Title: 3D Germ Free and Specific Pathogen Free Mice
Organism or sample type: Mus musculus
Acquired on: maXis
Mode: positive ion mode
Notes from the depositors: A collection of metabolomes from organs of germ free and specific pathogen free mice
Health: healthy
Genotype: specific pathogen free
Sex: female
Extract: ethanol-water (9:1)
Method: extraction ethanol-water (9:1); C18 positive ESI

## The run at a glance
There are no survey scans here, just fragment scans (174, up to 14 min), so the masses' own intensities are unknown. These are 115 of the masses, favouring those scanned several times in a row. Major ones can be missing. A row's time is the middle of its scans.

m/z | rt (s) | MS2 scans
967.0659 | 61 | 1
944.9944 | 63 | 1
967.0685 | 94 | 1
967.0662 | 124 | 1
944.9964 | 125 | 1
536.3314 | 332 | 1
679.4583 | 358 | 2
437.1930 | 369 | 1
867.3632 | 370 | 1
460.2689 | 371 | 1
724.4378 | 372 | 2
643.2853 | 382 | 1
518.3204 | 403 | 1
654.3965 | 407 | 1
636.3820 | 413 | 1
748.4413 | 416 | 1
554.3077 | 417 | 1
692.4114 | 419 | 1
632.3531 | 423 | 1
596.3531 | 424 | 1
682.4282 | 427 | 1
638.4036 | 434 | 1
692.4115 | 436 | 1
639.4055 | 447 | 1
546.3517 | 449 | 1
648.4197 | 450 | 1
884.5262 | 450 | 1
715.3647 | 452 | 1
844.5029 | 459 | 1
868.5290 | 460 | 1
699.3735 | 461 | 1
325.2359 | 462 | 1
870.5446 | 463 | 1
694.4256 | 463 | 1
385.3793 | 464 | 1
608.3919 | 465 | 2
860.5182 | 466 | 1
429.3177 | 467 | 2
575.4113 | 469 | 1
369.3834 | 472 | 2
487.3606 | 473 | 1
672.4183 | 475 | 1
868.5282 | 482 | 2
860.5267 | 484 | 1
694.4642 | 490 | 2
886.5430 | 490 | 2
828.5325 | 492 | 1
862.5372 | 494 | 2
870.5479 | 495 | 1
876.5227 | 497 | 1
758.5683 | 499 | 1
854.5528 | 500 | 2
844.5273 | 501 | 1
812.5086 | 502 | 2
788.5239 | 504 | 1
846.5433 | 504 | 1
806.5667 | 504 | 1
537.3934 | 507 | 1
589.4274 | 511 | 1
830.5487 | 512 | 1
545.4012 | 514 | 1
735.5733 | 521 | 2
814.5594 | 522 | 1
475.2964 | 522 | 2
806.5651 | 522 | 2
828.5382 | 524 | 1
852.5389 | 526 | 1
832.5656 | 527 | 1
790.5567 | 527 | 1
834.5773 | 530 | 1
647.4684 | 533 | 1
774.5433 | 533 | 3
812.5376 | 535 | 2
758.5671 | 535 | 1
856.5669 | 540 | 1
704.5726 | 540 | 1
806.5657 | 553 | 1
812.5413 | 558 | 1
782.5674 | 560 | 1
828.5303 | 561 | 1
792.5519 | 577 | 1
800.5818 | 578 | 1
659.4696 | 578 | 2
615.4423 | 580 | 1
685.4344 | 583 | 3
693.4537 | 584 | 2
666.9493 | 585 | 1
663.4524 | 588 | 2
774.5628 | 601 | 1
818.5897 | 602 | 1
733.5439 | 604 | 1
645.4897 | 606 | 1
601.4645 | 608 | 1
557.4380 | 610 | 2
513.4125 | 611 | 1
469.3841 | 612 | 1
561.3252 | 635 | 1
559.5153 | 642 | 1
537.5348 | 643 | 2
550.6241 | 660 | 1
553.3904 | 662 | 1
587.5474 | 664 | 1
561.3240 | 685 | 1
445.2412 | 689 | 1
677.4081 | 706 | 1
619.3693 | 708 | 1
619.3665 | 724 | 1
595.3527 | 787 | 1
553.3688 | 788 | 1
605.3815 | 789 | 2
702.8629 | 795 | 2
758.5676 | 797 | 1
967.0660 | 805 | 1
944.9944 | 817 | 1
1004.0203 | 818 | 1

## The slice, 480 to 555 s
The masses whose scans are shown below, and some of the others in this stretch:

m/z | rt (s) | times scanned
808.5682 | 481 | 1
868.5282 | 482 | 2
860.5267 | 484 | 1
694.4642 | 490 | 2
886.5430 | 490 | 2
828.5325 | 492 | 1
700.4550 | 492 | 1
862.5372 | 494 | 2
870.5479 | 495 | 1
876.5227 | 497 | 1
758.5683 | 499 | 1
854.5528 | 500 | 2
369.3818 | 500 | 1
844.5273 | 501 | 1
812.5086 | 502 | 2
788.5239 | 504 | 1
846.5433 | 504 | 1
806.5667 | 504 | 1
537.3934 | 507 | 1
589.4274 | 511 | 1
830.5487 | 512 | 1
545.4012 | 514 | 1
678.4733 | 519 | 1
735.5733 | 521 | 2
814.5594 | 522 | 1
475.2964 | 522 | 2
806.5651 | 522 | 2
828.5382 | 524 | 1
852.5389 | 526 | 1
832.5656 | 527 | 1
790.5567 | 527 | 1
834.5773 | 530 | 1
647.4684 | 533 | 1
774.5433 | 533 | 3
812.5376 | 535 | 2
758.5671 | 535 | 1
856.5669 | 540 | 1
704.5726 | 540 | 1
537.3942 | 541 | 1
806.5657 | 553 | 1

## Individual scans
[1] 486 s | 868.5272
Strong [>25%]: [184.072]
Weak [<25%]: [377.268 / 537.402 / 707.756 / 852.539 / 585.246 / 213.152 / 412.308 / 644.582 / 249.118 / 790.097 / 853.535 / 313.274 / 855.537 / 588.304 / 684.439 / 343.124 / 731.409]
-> Tentative composition C46H79NO12P+. A better scan would help confirm this. (p = 0.80).
Possible structures for C46H78NO12P [M+H]+ (probability): CCC=CCC=CCC=CCC=CCCCCC(=O)OC(COC(=O)CCCC=CCC1C(O)CC(O)OC1C=CC(O)CCCCC)COP(=O)([O-])OCC[N+](C)(C)C (10%); CCC=CCC=CCC=CCC=CCCCCC(=O)OCC(COP(=O)([O-])OCC[N+](C)(C)C)OC(=O)CCCC=CCC1C(O)CC(O)OC1C=CC(O)CCCCC (9%); CCCCCC(O)C=CC=CC=CC=CC(O)C(O)CCCC(=O)OC(COC(=O)CCCCCCCCc1oc(CCC)c(C)c1C)COP(=O)([O-])OCC[N+](C)(C)C (4%); other (77%)
Peak assignments: 731.409 = C37H64O12P+; 585.246 = C28H42O11P+; 377.268 = C23H37O4+; 313.274 = C19H37O3+

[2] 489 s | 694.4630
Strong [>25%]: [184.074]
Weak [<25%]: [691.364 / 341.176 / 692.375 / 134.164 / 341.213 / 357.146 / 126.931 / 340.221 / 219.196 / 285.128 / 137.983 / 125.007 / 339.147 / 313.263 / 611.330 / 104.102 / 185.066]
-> Tentatively the lipid PS 29:0 (C35H68NO10P, [M+H]+). (p = 0.58).
Peak assignments: 357.146 = C17H26O6P+; 341.213 = C22H29O3+; 341.176 = C21H25O4+; 285.128 = C21H17O+; 219.196 = C12H27O3+; 185.066 = C5H13O7+

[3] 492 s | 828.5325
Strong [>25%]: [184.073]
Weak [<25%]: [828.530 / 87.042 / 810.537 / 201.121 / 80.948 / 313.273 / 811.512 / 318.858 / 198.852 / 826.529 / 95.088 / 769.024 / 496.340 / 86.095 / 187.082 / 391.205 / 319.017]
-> Tentative composition C44H79NO11P+. A better scan would help confirm this. (p = 0.79).
Possible structures for C44H78NO11P [M+H]+ (probability): CCCCCC=CCC1C(=CC2OC2CCCC(=O)OC(COC(=O)CCCCCCCCCCCCCCC)COP(=O)([O-])OCC[N+](C)(C)C)C(=O)CC1O (27%); CCC=CCC(O)C=CC1C2CC(OO2)C1CC=CCCCC(=O)OC(COC(=O)CCCCCCCCCCCCCCC)COP(=O)([O-])OCC[N+](C)(C)C (5%); other (68%)
Peak assignments: 828.530 = C44H79NO11P+ precursor; 811.512 = C44H76O11P+ loss of NH3; 496.340 = C24H51NO7P+; 313.273 = C19H37O3+

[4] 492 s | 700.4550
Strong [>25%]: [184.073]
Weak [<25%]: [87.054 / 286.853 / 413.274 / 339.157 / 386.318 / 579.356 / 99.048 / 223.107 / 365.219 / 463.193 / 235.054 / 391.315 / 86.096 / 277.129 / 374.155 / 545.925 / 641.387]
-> Tentative composition C37H67NO9P+. This ion alone may not settle the call. (p = 0.51).
Peak assignments: 339.157 = C14H28O7P+; 86.096 = C5H12N+

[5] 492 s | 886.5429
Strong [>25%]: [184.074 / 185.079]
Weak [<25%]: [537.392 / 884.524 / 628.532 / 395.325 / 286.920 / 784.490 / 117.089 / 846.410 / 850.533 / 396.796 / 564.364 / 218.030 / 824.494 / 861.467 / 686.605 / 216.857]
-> Tentative composition C46H81NO13P+. (p = 0.74).
Peak assignments: 784.490 = C45H71NO8P+; 686.605 = C44H80NO4+; 628.532 = C40H70NO4+; 564.364 = C28H55NO8P+; 218.030 = C7H8NO7+

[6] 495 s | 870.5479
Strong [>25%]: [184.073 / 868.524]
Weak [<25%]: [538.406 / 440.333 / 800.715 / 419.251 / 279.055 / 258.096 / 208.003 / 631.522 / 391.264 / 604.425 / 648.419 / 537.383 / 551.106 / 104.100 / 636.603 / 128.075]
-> C46H81NO12P+; most likely C46H80NO12P as [M+H]+. No structure assigned. A better scan would help confirm this. (p = 0.70).
Peak assignments: 631.522 = C40H72O3P+; 537.383 = C34H51NO4+•; 440.333 = C32H42N+; 391.264 = C27H35O2+; 258.096 = C11H16NO6+

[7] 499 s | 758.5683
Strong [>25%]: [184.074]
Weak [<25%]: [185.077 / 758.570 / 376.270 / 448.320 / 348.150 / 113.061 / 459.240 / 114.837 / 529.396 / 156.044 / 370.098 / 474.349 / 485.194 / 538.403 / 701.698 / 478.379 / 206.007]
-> Fragments are those of a phosphatidylcholine. Mass fits PC 34:2, C42H80NO8P, as [M+H]+. Sum composition; the individual chains are not resolved.
Peak assignments: 758.570 = C42H81NO8P+ precursor; 538.403 = C31H57NO4P+; 459.240 = C22H38NO7P+•; 448.320 = C23H47NO5P+; 156.044 = C10H6NO+

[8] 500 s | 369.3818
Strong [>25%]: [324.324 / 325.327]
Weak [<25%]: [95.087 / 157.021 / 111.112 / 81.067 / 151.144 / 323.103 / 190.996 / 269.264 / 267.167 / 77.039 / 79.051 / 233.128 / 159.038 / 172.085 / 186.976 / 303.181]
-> Tentative composition C23H49N2O+. A better scan would help confirm this. Much of the strong signal is not assigned to this ion.

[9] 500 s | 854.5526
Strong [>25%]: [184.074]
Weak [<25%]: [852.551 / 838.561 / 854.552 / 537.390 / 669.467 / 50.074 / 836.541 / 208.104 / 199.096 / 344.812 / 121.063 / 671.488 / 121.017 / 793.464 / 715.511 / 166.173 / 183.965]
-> Ion formula C46H81NO11P+; adduct and structure open. (p = 0.93).
Peak assignments: 854.552 = C46H81NO11P+ precursor; 836.541 = C46H79NO10P+ loss of H2O; 669.467 = C34H70O10P+; 537.390 = C28H58O7P+; 199.096 = C10H15O4+

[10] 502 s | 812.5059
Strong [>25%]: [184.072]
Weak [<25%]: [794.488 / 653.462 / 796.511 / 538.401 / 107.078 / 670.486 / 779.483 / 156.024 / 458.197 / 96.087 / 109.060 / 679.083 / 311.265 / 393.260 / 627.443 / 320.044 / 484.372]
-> Tentative composition C41H76NNaO11P+. This ion alone may not settle the call.

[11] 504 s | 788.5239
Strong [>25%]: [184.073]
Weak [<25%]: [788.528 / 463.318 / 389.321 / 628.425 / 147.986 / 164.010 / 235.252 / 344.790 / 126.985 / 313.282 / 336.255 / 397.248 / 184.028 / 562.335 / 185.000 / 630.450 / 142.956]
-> The ion is best explained as C45H75NO8P+.
Peak assignments: 788.528 = C45H75NO8P+ precursor; 630.450 = C34H65NO7P+; 397.248 = C22H38O4P+; 389.321 = C29H41+; 336.255 = C20H34NO3+; 185.000 = C7H6O4P+; 164.010 = C4H7NO4P+

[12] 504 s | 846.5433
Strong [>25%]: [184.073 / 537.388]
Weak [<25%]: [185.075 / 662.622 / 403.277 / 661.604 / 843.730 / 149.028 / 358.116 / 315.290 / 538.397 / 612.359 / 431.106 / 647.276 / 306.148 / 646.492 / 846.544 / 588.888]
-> Tentative composition C44H81NO12P+. A better scan would help confirm this. (p = 0.86).
Possible structures for C44H80NO12P [M+H]+ (probability): CCCCCCCCCCCCCCCC(=O)OCC(COP(=O)([O-])OCC[N+](C)(C)C)OC(=O)CCCC=CCC1C2CC(OO2)C1C=CC(CCCCC)OO (3%); CCCCCCC=CCCCCCCCC(=O)OC(COC(=O)CCCC=CCC1C(O)CC(O)OC1C=CC(O)CCCCC)COP(=O)([O-])OCC[N+](C)(C)C (3%); CCCCCCC=CCCCCCCCC(=O)OCC(COP(=O)([O-])OCC[N+](C)(C)C)OC(=O)CCCC=CCC1C(O)CC(O)OC1C=CC(O)CCCCC (3%); CCC=CCC(O)C=CC1OC(O)CC(O)C1CC=CCCCC(=O)OC(COC(=O)CCCCCCCCCCCCCCC)COP(=O)([O-])OCC[N+](C)(C)C (3%); other (88%)
Peak assignments: 846.544 = C44H81NO12P+ precursor; 661.604 = C42H79NO4+•; 538.397 = C27H56NO9+; 537.388 = C28H58O7P+; 358.116 = C16H23O7P+•; 315.290 = C19H39O3+

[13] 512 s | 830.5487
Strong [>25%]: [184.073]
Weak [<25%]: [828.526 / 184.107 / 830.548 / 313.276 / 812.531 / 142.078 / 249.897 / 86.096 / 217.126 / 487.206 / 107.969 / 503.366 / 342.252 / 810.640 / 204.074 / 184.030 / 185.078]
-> Tentative composition C44H81NO11P+. A better scan would help confirm this. (p = 0.75).
Peak assignments: 830.548 = C44H81NO11P+ precursor; 503.366 = C31H52O3P+; 487.206 = C23H36O9P+; 86.096 = C5H12N+

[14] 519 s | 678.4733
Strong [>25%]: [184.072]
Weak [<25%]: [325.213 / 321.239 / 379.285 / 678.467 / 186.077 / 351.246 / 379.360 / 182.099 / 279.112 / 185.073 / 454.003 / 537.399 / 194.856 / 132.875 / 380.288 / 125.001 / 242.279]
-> Tentatively the lipid PC 27:1;O (C35H68NO9P, [M+H]+). A better scan would help confirm this. (p = 0.68).
Peak assignments: 678.467 = C35H69NO9P+ precursor; 379.285 = C23H39O4+; 325.213 = C15H34O5P+

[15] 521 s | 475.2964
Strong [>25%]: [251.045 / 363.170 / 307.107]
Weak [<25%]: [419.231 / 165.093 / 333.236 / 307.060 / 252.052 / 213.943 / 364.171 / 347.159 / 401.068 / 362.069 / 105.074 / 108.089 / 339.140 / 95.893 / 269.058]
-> Tentative composition C28H44O4P+. (p = 0.62). Likely class: Organic phosphoric acids and derivatives.
Possible structures for C28H43O4P [M+H]+ (probability): CC(C)(C)CC(C)(C)c1ccc(OP(=O)(O)Oc2ccc(C(C)(C)CC(C)(C)C)cc2)cc1 (29%); bis(4-octylphenyl) hydrogen phosphate, CCCCCCCCc1ccc(OP(=O)(O)Oc2ccc(CCCCCCCC)cc2)cc1 (5%); bis(2,4-ditert-butylphenyl) hydrogen phosphate, CC(C)(C)c1ccc(OP(=O)(O)Oc2ccc(C(C)(C)C)cc2C(C)(C)C)c(C(C)(C)C)c1 (5%); bis(4-tert-butylphenyl) 2-ethylhexyl phosphate, CCCCC(CC)COP(=O)(Oc1ccc(C(C)(C)C)cc1)Oc1ccc(C(C)(C)C)cc1 (4%); other (57%)
Peak assignments: 363.170 = C20H28O4P+; 251.045 = C12H12O4P+

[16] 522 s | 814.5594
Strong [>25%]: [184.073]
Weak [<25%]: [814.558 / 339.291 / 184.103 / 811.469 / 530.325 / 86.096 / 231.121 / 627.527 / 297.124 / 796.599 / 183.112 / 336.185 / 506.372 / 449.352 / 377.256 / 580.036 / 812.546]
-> Ion formula C44H81NO10P+; adduct and structure open. (p = 0.92).
Peak assignments: 814.558 = C44H81NO10P+ precursor; 530.325 = C27H49NO7P+; 297.124 = C15H22O4P+; 86.096 = C5H12N+

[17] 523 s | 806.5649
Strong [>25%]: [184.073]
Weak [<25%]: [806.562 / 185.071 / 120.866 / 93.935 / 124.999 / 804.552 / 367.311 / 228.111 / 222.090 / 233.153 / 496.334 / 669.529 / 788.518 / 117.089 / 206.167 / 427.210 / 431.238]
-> Level 3: PC 38:6 | C46H80NO8P | [M+H]+.
Peak assignments: 806.562 = C46H81NO8P+ precursor; 431.238 = C32H31O+; 233.153 = C15H21O2+

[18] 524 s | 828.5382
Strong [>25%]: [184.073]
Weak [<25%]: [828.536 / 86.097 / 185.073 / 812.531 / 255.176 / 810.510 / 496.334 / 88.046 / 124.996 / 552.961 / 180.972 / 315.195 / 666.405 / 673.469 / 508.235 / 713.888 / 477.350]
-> C44H79NO11P+; most likely C44H78NO11P as [M+H]+. No structure assigned. (p = 0.84).
Peak assignments: 673.469 = C40H65O8+; 477.350 = C29H50O3P+; 255.176 = C18H23O+; 86.097 = C5H12N+

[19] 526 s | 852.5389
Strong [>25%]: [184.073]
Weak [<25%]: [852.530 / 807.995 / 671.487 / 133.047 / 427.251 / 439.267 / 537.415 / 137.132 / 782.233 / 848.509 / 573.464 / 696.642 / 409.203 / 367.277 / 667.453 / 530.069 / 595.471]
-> Tentatively the lipid PC 38:7;O3 (C46H78NO11P, [M+H]+). (p = 0.58).
Peak assignments: 852.530 = C46H79NO11P+ precursor; 537.415 = C32H57O6+; 439.267 = C24H39O7+; 409.203 = C25H29O5+; 137.132 = C10H17+

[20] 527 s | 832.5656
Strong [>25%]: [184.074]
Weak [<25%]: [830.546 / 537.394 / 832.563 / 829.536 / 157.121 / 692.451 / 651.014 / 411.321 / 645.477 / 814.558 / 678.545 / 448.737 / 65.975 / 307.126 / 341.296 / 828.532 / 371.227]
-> C44H83NO11P+; most likely C44H82NO11P as [M+H]+. No structure assigned. (p = 0.75).
Possible structures for C44H82NO11P [M+H]+ (probability): p-isopgf2-pc, CCCCCCCCCCCCCCCC(=O)OCC(COP(=O)([O-])OCC[N+](C)(C)C)OC(=O)CCCC=CCC1C(O)CC(O)C1C=CC(O)CCCCC (19%); other (81%)
Peak assignments: 832.563 = C44H83NO11P+ precursor; 814.558 = C44H81NO10P+ loss of H2O; 692.451 = C35H67NO10P+; 678.545 = C37H77NO7P+

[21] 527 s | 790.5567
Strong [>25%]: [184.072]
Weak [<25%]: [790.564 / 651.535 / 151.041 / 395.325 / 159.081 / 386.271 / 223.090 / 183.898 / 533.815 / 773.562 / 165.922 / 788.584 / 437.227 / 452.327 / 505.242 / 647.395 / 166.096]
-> C42H81NO10P+; most likely C42H80NO10P as [M+H]+. No structure assigned. (p = 0.73). Likely class: Glycerophospholipids.
Peak assignments: 790.564 = C42H81NO10P+ precursor; 647.395 = C33H60O10P+; 452.327 = C26H47NO3P+; 437.227 = C20H38O8P+; 386.271 = C24H36NO3+; 159.081 = C11H11O+

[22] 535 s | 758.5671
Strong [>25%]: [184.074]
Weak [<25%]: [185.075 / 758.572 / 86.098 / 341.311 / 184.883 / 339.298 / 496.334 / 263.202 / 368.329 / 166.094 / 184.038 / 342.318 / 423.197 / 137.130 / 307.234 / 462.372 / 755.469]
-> Lipid: PC 34:2 (C42H80NO8P, [M+H]+). Sum composition; the individual chains are not resolved.
Peak assignments: 758.572 = C42H81NO8P+ precursor; 368.329 = C26H42N+; 263.202 = C17H27O2+; 184.038 = C11H6NO2+

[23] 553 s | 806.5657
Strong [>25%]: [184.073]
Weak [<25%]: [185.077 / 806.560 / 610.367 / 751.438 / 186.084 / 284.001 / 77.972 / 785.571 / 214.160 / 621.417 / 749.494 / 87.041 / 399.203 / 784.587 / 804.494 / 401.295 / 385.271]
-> Fragments are those of a phosphatidylcholine. Mass fits PC 38:6, C46H80NO8P, as [M+H]+.
Peak assignments: 806.560 = C46H81NO8P+ precursor; 385.271 = C18H42O6P+

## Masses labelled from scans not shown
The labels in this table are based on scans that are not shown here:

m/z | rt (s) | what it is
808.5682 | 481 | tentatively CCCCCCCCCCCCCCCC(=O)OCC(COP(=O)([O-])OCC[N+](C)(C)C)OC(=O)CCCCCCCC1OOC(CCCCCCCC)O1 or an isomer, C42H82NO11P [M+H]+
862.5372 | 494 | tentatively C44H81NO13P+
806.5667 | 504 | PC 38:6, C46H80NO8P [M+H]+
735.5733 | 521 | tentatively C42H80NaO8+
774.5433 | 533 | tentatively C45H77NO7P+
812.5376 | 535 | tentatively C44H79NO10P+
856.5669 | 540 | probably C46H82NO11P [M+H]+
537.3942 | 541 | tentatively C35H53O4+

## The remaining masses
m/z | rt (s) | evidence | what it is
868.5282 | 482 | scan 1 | tentatively C46H79NO12P+
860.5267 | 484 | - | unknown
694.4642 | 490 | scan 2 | tentatively PS 29:0, C35H68NO10P [M+H]+
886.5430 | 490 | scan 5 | tentatively C46H81NO13P+
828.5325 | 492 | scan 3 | tentatively C44H79NO11P+
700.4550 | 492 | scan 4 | tentatively C37H67NO9P+
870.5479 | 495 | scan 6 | probably C46H80NO12P [M+H]+
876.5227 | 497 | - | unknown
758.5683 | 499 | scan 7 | PC 34:2, C42H80NO8P [M+H]+
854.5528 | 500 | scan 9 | C46H81NO11P+
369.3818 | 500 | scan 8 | tentatively C23H49N2O+ (the spectrum may be mixed)
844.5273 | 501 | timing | probably [M+K]+ of the molecule that gives 806.5667 (PC 38:6)
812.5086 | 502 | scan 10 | tentatively C41H76NNaO11P+
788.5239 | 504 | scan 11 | C45H75NO8P+
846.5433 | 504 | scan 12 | tentatively C44H81NO12P+
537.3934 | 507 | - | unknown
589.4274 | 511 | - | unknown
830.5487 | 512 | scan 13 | tentatively C44H81NO11P+
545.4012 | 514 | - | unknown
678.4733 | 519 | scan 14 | tentatively PC 27:1;O, C35H68NO9P [M+H]+
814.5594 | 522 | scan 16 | C44H81NO10P+
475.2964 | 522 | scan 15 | tentatively C28H44O4P+
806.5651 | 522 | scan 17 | PC 38:6, C46H80NO8P [M+H]+
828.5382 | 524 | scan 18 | probably C44H78NO11P [M+H]+
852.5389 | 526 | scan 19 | tentatively PC 38:7;O3, C46H78NO11P [M+H]+
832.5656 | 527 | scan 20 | probably C44H82NO11P [M+H]+
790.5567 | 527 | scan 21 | probably C42H80NO10P [M+H]+
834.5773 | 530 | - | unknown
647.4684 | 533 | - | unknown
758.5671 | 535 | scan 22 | PC 34:2, C42H80NO8P [M+H]+
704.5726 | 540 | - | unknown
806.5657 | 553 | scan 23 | PC 38:6, C46H80NO8P [M+H]+

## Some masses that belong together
- At 504 s, 2 masses probably come from one molecule, PC 38:6 (C46H80NO8P): 806.5667 [M+H]+ and 844.5273 [M+K]+.